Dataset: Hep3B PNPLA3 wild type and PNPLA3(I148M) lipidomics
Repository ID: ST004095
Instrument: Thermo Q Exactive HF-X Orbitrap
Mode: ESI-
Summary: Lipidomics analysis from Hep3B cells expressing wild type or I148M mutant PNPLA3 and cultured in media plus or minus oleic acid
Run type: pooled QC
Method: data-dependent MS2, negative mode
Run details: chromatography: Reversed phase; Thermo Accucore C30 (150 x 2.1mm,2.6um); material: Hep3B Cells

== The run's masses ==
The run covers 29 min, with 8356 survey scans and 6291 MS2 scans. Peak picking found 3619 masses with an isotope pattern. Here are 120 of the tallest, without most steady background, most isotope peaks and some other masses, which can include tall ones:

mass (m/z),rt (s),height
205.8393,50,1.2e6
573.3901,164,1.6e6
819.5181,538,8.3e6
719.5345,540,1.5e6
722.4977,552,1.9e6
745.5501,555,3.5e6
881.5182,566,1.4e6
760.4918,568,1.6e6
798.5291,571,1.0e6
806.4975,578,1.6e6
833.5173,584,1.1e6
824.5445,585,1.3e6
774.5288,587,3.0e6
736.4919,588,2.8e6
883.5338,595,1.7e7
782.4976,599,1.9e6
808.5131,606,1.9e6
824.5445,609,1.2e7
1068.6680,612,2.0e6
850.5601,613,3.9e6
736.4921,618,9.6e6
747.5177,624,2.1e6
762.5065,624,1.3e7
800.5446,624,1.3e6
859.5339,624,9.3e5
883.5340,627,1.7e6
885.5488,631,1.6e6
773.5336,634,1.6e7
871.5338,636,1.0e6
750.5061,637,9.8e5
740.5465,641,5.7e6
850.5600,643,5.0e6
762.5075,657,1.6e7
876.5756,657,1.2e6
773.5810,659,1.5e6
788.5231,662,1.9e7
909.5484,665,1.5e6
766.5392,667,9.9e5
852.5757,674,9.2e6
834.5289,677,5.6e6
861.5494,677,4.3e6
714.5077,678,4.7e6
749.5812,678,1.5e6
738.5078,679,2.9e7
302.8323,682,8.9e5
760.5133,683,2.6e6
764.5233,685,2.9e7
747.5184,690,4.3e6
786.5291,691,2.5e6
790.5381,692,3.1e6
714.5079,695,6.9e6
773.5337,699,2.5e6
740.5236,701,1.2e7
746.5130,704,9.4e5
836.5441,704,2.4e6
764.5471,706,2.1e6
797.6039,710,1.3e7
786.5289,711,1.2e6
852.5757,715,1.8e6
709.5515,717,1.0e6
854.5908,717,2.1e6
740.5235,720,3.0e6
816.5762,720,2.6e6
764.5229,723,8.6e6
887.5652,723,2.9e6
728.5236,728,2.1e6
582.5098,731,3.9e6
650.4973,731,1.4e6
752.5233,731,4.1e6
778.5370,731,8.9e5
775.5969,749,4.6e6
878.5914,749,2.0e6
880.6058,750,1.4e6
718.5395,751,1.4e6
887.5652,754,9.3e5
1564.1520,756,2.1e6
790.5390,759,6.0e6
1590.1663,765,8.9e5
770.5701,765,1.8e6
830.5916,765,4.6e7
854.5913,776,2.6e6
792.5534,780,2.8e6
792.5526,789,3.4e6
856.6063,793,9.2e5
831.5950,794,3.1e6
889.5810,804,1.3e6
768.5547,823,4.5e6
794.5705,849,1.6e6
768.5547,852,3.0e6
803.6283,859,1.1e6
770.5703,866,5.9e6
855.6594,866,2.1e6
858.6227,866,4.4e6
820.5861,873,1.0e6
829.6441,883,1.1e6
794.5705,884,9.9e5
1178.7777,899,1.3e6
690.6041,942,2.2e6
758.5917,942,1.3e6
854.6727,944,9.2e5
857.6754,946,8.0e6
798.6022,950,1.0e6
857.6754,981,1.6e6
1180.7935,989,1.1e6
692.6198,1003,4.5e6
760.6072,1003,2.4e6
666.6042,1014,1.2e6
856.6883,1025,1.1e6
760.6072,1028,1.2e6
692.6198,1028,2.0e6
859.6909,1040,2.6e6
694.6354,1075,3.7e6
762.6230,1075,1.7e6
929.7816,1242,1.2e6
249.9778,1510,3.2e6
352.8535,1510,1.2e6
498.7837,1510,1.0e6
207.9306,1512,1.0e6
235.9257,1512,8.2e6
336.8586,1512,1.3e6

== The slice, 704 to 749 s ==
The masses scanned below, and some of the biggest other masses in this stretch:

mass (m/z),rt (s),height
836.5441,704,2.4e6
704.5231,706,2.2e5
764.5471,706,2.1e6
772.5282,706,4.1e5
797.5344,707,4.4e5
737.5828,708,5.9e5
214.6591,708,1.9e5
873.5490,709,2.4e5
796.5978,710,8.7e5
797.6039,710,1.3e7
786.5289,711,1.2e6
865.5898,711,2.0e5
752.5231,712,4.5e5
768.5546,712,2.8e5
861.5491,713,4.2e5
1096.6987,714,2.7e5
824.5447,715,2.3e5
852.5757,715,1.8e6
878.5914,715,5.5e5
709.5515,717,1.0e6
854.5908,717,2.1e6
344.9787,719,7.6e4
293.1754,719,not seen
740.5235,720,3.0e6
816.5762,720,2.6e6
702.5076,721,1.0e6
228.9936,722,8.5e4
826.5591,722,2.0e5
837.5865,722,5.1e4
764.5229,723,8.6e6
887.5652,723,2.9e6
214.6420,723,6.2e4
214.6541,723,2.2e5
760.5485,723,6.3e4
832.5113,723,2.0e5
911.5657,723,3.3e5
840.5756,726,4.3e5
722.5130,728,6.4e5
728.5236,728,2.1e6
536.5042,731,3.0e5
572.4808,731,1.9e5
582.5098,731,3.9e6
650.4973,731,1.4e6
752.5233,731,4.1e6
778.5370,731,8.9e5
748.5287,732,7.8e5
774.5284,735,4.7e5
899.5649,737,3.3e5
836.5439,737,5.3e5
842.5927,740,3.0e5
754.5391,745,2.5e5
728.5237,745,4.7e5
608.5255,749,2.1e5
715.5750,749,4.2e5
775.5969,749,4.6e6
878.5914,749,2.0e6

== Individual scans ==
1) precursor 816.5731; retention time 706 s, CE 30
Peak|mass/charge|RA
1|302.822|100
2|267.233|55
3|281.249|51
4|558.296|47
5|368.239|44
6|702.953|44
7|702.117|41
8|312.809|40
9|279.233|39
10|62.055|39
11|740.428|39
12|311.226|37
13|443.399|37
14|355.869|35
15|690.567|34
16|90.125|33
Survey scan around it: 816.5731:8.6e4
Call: Composition C44H83NO10P-; not identified further. A better scan would help confirm this. Much of the strong signal is not assigned to this ion.

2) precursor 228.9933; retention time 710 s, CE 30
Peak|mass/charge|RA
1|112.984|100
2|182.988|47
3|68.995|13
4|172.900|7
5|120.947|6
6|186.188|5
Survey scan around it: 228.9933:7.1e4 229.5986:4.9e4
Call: Ion formula probably C4H3F6O4-. A better scan would help confirm this.
Assigned peaks: 112.984: C2F3O2-; 182.988: C3HF6O2-

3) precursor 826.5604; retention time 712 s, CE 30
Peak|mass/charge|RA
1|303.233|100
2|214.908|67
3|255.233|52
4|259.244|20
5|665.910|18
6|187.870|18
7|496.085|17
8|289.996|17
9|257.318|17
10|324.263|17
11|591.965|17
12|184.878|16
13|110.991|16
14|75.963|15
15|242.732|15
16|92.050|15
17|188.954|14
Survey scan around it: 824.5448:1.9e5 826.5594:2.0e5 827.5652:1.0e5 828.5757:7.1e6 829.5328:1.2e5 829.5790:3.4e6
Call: Probably PC 36:4, C44H80NO8P, as [M+HCOO]-. Much of the strong signal is not assigned to this ion.

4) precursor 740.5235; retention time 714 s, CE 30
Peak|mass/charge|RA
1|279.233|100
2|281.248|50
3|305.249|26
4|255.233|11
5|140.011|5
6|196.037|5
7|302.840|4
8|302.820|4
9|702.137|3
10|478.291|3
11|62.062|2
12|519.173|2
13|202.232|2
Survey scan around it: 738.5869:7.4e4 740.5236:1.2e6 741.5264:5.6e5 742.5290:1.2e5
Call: The fragments point to phosphatidylethanolamine: PE 18:1_18:2, C41H76NO8P, [M-H]-.
Assigned peaks: 140.011: C2H7NO4P-; 196.037: C5H11NO5P-; 255.233: C16H31O2-; 279.233: C18H31O2-; 281.248: C18H33O2-; 305.249: C20H33O2-

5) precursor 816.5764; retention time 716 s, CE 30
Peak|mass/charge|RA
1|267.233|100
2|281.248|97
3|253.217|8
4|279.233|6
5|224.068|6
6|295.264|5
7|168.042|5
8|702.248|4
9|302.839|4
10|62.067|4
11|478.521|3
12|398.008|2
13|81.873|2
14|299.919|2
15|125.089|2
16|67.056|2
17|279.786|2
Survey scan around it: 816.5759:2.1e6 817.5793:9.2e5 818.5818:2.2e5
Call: Ion C44H83NO10P-, likely [M+HCOO]- of C43H82NO8P; structure open.
Assigned peaks: 168.042: C4H11NO4P-; 224.068: C7H15NO5P-; 253.217: C16H29O2-; 267.233: C17H31O2-; 279.233: C18H31O2-; 281.248: C18H33O2-; 295.264: C19H35O2-

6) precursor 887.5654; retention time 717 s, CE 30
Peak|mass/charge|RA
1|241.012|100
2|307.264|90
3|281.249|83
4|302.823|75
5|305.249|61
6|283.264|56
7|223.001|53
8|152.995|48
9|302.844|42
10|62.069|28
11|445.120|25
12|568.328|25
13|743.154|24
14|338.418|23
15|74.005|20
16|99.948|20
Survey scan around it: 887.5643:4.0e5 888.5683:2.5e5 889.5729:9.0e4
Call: [M-H]- of PI 38:3, C47H85O13P (rule-based lipid annotation).
Assigned peaks: 152.995: C3H6O5P-; 223.001: C6H8O7P-; 241.012: C6H10O8P-; 281.249: C18H33O2-; 283.264: C18H35O2-; 305.249: C20H33O2-; 307.264: C20H35O2-

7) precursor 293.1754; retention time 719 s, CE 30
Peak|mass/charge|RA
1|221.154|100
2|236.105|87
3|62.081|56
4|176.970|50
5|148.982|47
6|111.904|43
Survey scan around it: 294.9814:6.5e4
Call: Ion formula probably C17H25O4-. Much of the strong signal is not assigned to this ion.

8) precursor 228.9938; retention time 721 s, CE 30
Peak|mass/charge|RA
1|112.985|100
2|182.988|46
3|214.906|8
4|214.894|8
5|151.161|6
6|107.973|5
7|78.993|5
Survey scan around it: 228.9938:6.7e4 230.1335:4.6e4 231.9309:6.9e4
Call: Ion formula probably C4H3F6O4-.
Assigned peaks: 112.985: C2F3O2-; 182.988: C3HF6O2-

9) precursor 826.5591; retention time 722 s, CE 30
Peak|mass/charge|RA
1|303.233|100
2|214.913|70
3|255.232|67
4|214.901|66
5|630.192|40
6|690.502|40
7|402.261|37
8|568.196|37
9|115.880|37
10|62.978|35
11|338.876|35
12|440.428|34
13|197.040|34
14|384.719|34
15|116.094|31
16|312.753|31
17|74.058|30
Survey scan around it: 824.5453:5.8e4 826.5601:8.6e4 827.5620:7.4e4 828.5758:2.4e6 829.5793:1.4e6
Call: Ion formula probably C45H81NO10P-. Much of the strong signal is not assigned to this ion.

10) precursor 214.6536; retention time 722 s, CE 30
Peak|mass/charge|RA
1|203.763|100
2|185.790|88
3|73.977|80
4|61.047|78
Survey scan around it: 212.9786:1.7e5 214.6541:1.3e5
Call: Likely inorganic or metal-containing ion.

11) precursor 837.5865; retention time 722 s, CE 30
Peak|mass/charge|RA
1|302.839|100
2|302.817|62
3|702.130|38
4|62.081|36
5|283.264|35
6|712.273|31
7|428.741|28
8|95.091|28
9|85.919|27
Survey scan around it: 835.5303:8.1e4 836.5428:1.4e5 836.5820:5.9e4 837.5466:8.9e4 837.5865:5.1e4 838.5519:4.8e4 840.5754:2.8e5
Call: Ion formula probably C44H86O12P-. Much of the strong signal is not assigned to this ion. The spectrum may be mixed.

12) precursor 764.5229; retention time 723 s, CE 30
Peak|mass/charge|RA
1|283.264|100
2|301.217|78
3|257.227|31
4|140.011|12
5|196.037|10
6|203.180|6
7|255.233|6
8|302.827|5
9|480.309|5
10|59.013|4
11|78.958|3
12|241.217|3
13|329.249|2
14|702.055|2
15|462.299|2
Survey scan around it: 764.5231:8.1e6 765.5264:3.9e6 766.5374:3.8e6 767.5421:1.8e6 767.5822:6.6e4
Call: Level 3: PE 18:0_20:5 | C43H76NO8P | [M-H]-.
Assigned peaks: 140.011: C2H7NO4P-; 196.037: C5H11NO5P-; 203.180: C15H23-; 255.233: C16H31O2-; 257.227: C19H29-; 283.264: C18H35O2-; 301.217: C20H29O2-; 480.309: C23H47NO7P-

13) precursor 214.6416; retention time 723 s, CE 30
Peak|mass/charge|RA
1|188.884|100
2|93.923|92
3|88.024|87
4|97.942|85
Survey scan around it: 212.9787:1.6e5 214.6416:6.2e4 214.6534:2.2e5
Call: Likely inorganic or metal-containing ion. The spectrum may be mixed.

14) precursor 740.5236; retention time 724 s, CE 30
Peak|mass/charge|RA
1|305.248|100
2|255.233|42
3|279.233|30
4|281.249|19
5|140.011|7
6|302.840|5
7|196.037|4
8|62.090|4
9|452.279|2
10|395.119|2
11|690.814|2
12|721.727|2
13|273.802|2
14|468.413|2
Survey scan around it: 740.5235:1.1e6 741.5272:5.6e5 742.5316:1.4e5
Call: phosphatidylethanolamine; PE 36:3; C41H76NO8P; [M-H]-.
Assigned peaks: 140.011: C2H7NO4P-; 255.233: C16H31O2-; 279.233: C18H31O2-; 281.249: C18H33O2-; 305.248: C20H33O2-

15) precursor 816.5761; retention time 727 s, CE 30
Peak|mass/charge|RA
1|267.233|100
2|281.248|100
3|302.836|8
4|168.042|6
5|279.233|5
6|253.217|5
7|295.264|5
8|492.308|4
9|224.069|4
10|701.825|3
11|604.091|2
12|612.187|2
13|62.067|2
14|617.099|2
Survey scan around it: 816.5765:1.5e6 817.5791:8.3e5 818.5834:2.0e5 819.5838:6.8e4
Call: Ion C44H83NO10P-, likely [M+HCOO]- of C43H82NO8P; structure open.
Assigned peaks: 168.042: C4H11NO4P-; 253.217: C16H29O2-; 267.233: C17H31O2-; 279.233: C18H31O2-; 281.248: C18H33O2-; 295.264: C19H35O2-; 492.308: C24H47NO7P-

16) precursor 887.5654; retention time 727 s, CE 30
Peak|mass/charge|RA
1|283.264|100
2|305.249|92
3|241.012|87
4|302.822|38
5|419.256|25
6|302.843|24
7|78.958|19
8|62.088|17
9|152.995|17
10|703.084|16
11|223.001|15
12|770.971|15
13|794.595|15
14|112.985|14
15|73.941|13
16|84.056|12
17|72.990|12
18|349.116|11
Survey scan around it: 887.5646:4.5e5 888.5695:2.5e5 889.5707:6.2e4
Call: phosphatidylinositol; PI 18:0_20:3; C47H85O13P; [M-H]-.
Assigned peaks: 78.958: O3P-; 223.001: C6H8O7P-; 241.012: C6H10O8P-; 283.264: C18H35O2-; 305.249: C20H33O2-; 419.256: C21H40O6P-

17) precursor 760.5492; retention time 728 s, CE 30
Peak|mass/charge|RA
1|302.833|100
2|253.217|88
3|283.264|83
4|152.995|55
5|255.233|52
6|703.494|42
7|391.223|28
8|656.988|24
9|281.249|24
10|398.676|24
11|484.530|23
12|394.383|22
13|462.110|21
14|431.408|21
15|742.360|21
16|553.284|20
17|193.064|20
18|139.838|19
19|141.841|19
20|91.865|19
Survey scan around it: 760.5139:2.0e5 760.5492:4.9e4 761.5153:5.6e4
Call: Ion formula probably C41H79NO9P-. The spectrum may be mixed.

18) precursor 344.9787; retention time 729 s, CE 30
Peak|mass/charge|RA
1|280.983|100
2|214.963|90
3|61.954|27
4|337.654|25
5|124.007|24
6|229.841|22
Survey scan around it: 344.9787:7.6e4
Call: Likely inorganic or metal-containing ion.

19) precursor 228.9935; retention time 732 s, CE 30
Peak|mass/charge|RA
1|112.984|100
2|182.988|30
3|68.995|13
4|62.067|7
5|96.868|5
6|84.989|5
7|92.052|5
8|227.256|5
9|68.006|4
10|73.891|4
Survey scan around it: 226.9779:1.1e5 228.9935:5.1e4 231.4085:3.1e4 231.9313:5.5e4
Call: Ion formula probably C4H3F6O4-. A better scan would help confirm this.
Assigned peaks: 112.984: C2F3O2-; 182.988: C3HF6O2-

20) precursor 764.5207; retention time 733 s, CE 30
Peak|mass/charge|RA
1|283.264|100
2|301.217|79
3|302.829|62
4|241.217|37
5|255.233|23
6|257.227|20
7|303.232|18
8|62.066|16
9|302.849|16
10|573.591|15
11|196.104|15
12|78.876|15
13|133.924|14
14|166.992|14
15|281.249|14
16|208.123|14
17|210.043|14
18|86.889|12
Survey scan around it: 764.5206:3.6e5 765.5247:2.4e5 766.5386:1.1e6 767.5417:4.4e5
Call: Ion formula probably C43H75NO8P-. A better scan would help confirm this.
Assigned peaks: 241.217: C15H29O2-; 255.233: C16H31O2-; 257.227: C19H29-; 281.249: C18H33O2-; 283.264: C18H35O2-; 301.217: C20H29O2-; 303.232: C20H31O2-

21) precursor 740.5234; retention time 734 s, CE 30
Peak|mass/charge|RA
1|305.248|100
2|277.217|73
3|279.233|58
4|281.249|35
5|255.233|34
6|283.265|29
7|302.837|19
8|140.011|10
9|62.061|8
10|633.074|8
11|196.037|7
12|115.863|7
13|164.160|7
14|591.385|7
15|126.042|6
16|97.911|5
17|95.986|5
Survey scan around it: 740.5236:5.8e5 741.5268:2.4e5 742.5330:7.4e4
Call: Fragments are those of a phosphatidylethanolamine. Mass fits PE 36:3, C41H76NO8P, as [M-H]-.
Assigned peaks: 62.061: C2H8NO-; 140.011: C2H7NO4P-; 196.037: C5H11NO5P-; 255.233: C16H31O2-; 277.217: C18H29O2-; 279.233: C18H31O2-; 281.249: C18H33O2-; 283.265: C18H35O2-; 305.248: C20H33O2-

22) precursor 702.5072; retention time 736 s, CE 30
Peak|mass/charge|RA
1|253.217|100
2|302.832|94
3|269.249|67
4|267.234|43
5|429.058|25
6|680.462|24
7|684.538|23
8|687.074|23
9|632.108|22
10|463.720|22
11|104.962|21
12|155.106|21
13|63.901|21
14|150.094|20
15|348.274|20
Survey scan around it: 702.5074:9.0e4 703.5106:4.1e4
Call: Ion C38H73NO8P-, likely [M-H]- of C38H74NO8P; structure open. Much of the strong signal is not assigned to this ion.

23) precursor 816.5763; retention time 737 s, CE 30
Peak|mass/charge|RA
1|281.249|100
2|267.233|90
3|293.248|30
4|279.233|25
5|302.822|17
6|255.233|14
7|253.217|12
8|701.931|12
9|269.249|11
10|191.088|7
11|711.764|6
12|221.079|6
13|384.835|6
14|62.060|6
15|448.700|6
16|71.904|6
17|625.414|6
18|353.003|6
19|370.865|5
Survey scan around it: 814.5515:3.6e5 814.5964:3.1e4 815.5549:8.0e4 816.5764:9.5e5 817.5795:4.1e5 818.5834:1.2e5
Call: Ion formula probably C44H83NO10P-.
Assigned peaks: 253.217: C16H29O2-; 255.233: C16H31O2-; 267.233: C17H31O2-; 269.249: C17H33O2-; 279.233: C18H31O2-; 281.249: C18H33O2-; 293.248: C19H33O2-

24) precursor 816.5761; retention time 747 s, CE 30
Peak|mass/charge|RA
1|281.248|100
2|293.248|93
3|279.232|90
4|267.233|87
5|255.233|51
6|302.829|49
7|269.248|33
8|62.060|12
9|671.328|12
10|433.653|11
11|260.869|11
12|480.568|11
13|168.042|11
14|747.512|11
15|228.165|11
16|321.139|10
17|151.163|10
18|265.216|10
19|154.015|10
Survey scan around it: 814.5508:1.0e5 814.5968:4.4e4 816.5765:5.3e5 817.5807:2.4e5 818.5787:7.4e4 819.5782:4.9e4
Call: Ion formula probably C44H83NO10P-.
Assigned peaks: 62.060: C2H8NO-; 168.042: C4H11NO4P-; 255.233: C16H31O2-; 265.216: C17H29O2-; 267.233: C17H31O2-; 269.248: C17H33O2-; 279.232: C18H31O2-; 281.248: C18H33O2-; 293.248: C19H33O2-

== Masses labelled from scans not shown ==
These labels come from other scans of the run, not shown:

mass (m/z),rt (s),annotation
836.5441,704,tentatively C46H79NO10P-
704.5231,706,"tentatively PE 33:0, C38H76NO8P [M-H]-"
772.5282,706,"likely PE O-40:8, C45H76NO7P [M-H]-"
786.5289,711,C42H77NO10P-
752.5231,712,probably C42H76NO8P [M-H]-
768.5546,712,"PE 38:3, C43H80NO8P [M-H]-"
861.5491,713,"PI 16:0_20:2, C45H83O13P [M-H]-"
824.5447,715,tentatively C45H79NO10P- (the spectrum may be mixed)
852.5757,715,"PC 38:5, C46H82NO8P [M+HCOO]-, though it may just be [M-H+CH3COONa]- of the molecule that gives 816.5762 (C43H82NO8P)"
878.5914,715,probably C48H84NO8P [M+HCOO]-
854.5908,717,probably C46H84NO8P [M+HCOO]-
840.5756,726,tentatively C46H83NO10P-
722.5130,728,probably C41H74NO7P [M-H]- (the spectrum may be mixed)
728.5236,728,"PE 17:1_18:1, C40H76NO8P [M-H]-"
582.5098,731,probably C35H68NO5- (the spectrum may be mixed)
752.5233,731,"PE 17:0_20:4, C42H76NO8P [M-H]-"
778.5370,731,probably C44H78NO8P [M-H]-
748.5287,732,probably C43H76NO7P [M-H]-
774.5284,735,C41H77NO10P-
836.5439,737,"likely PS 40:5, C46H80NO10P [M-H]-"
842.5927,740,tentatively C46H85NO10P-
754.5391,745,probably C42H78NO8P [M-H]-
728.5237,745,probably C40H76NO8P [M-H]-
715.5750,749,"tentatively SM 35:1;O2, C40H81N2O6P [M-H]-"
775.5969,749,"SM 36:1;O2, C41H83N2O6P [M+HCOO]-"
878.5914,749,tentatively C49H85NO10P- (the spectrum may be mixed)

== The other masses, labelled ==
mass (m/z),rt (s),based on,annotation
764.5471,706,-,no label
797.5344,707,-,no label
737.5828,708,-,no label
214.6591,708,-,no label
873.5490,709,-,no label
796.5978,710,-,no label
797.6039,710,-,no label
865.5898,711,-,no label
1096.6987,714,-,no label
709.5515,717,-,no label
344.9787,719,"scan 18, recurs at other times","probably an inorganic or metal-containing ion (perhaps background, or a peak's tail)"
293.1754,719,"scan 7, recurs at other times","tentatively C17H25O4- (the spectrum may be mixed) (not in the survey scan, so doubtful) (perhaps background, or a peak's tail)"
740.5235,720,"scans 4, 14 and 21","PE 18:1_18:2, C41H76NO8P [M-H]-"
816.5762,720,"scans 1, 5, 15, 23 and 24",probably C43H82NO8P [M+HCOO]-
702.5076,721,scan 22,probably C38H74NO8P [M-H]- (the spectrum may be mixed)
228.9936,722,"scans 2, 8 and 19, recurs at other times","tentatively C4H3F6O4- (perhaps background, or a peak's tail)"
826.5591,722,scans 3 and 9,"likely PC 36:4, C44H80NO8P [M+HCOO]- (the spectrum may be mixed)"
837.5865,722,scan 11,tentatively C44H86O12P- (the spectrum may be mixed)
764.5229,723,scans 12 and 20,"PE 18:0_20:5, C43H76NO8P [M-H]-"
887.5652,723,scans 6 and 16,"PI 38:3, C47H85O13P [M-H]-"
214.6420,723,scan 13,probably an inorganic or metal-containing ion
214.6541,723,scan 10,probably an inorganic or metal-containing ion
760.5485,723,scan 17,tentatively C41H79NO9P- (the spectrum may be mixed)
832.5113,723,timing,probably [M-H+HCOONa]- of the molecule that gives 764.5229 (PE 18:0_20:5)
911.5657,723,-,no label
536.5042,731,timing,probably [M-H]- of the molecule that gives 582.5098 (C34H67NO3)
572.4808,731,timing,probably [M+Cl]- of the molecule that gives 582.5098 (C34H67NO3)
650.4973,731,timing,probably [M+HCOO+HCOONa]- of the molecule that gives 582.5098 (C34H67NO3)
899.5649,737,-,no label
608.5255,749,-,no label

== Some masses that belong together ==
- At 723 s, 2 masses probably come from one molecule, PE 18:0_20:5 (C43H76NO8P): 764.5229 [M-H]- and 832.5113 [M-H+HCOONa]-.
- At 731 s, 4 masses probably come from one molecule, C34H67NO3: 582.5098 [M+HCOO]-, 536.5042 [M-H]-, 572.4808 [M+Cl]- and 650.4973 [M+HCOO+HCOONa]-.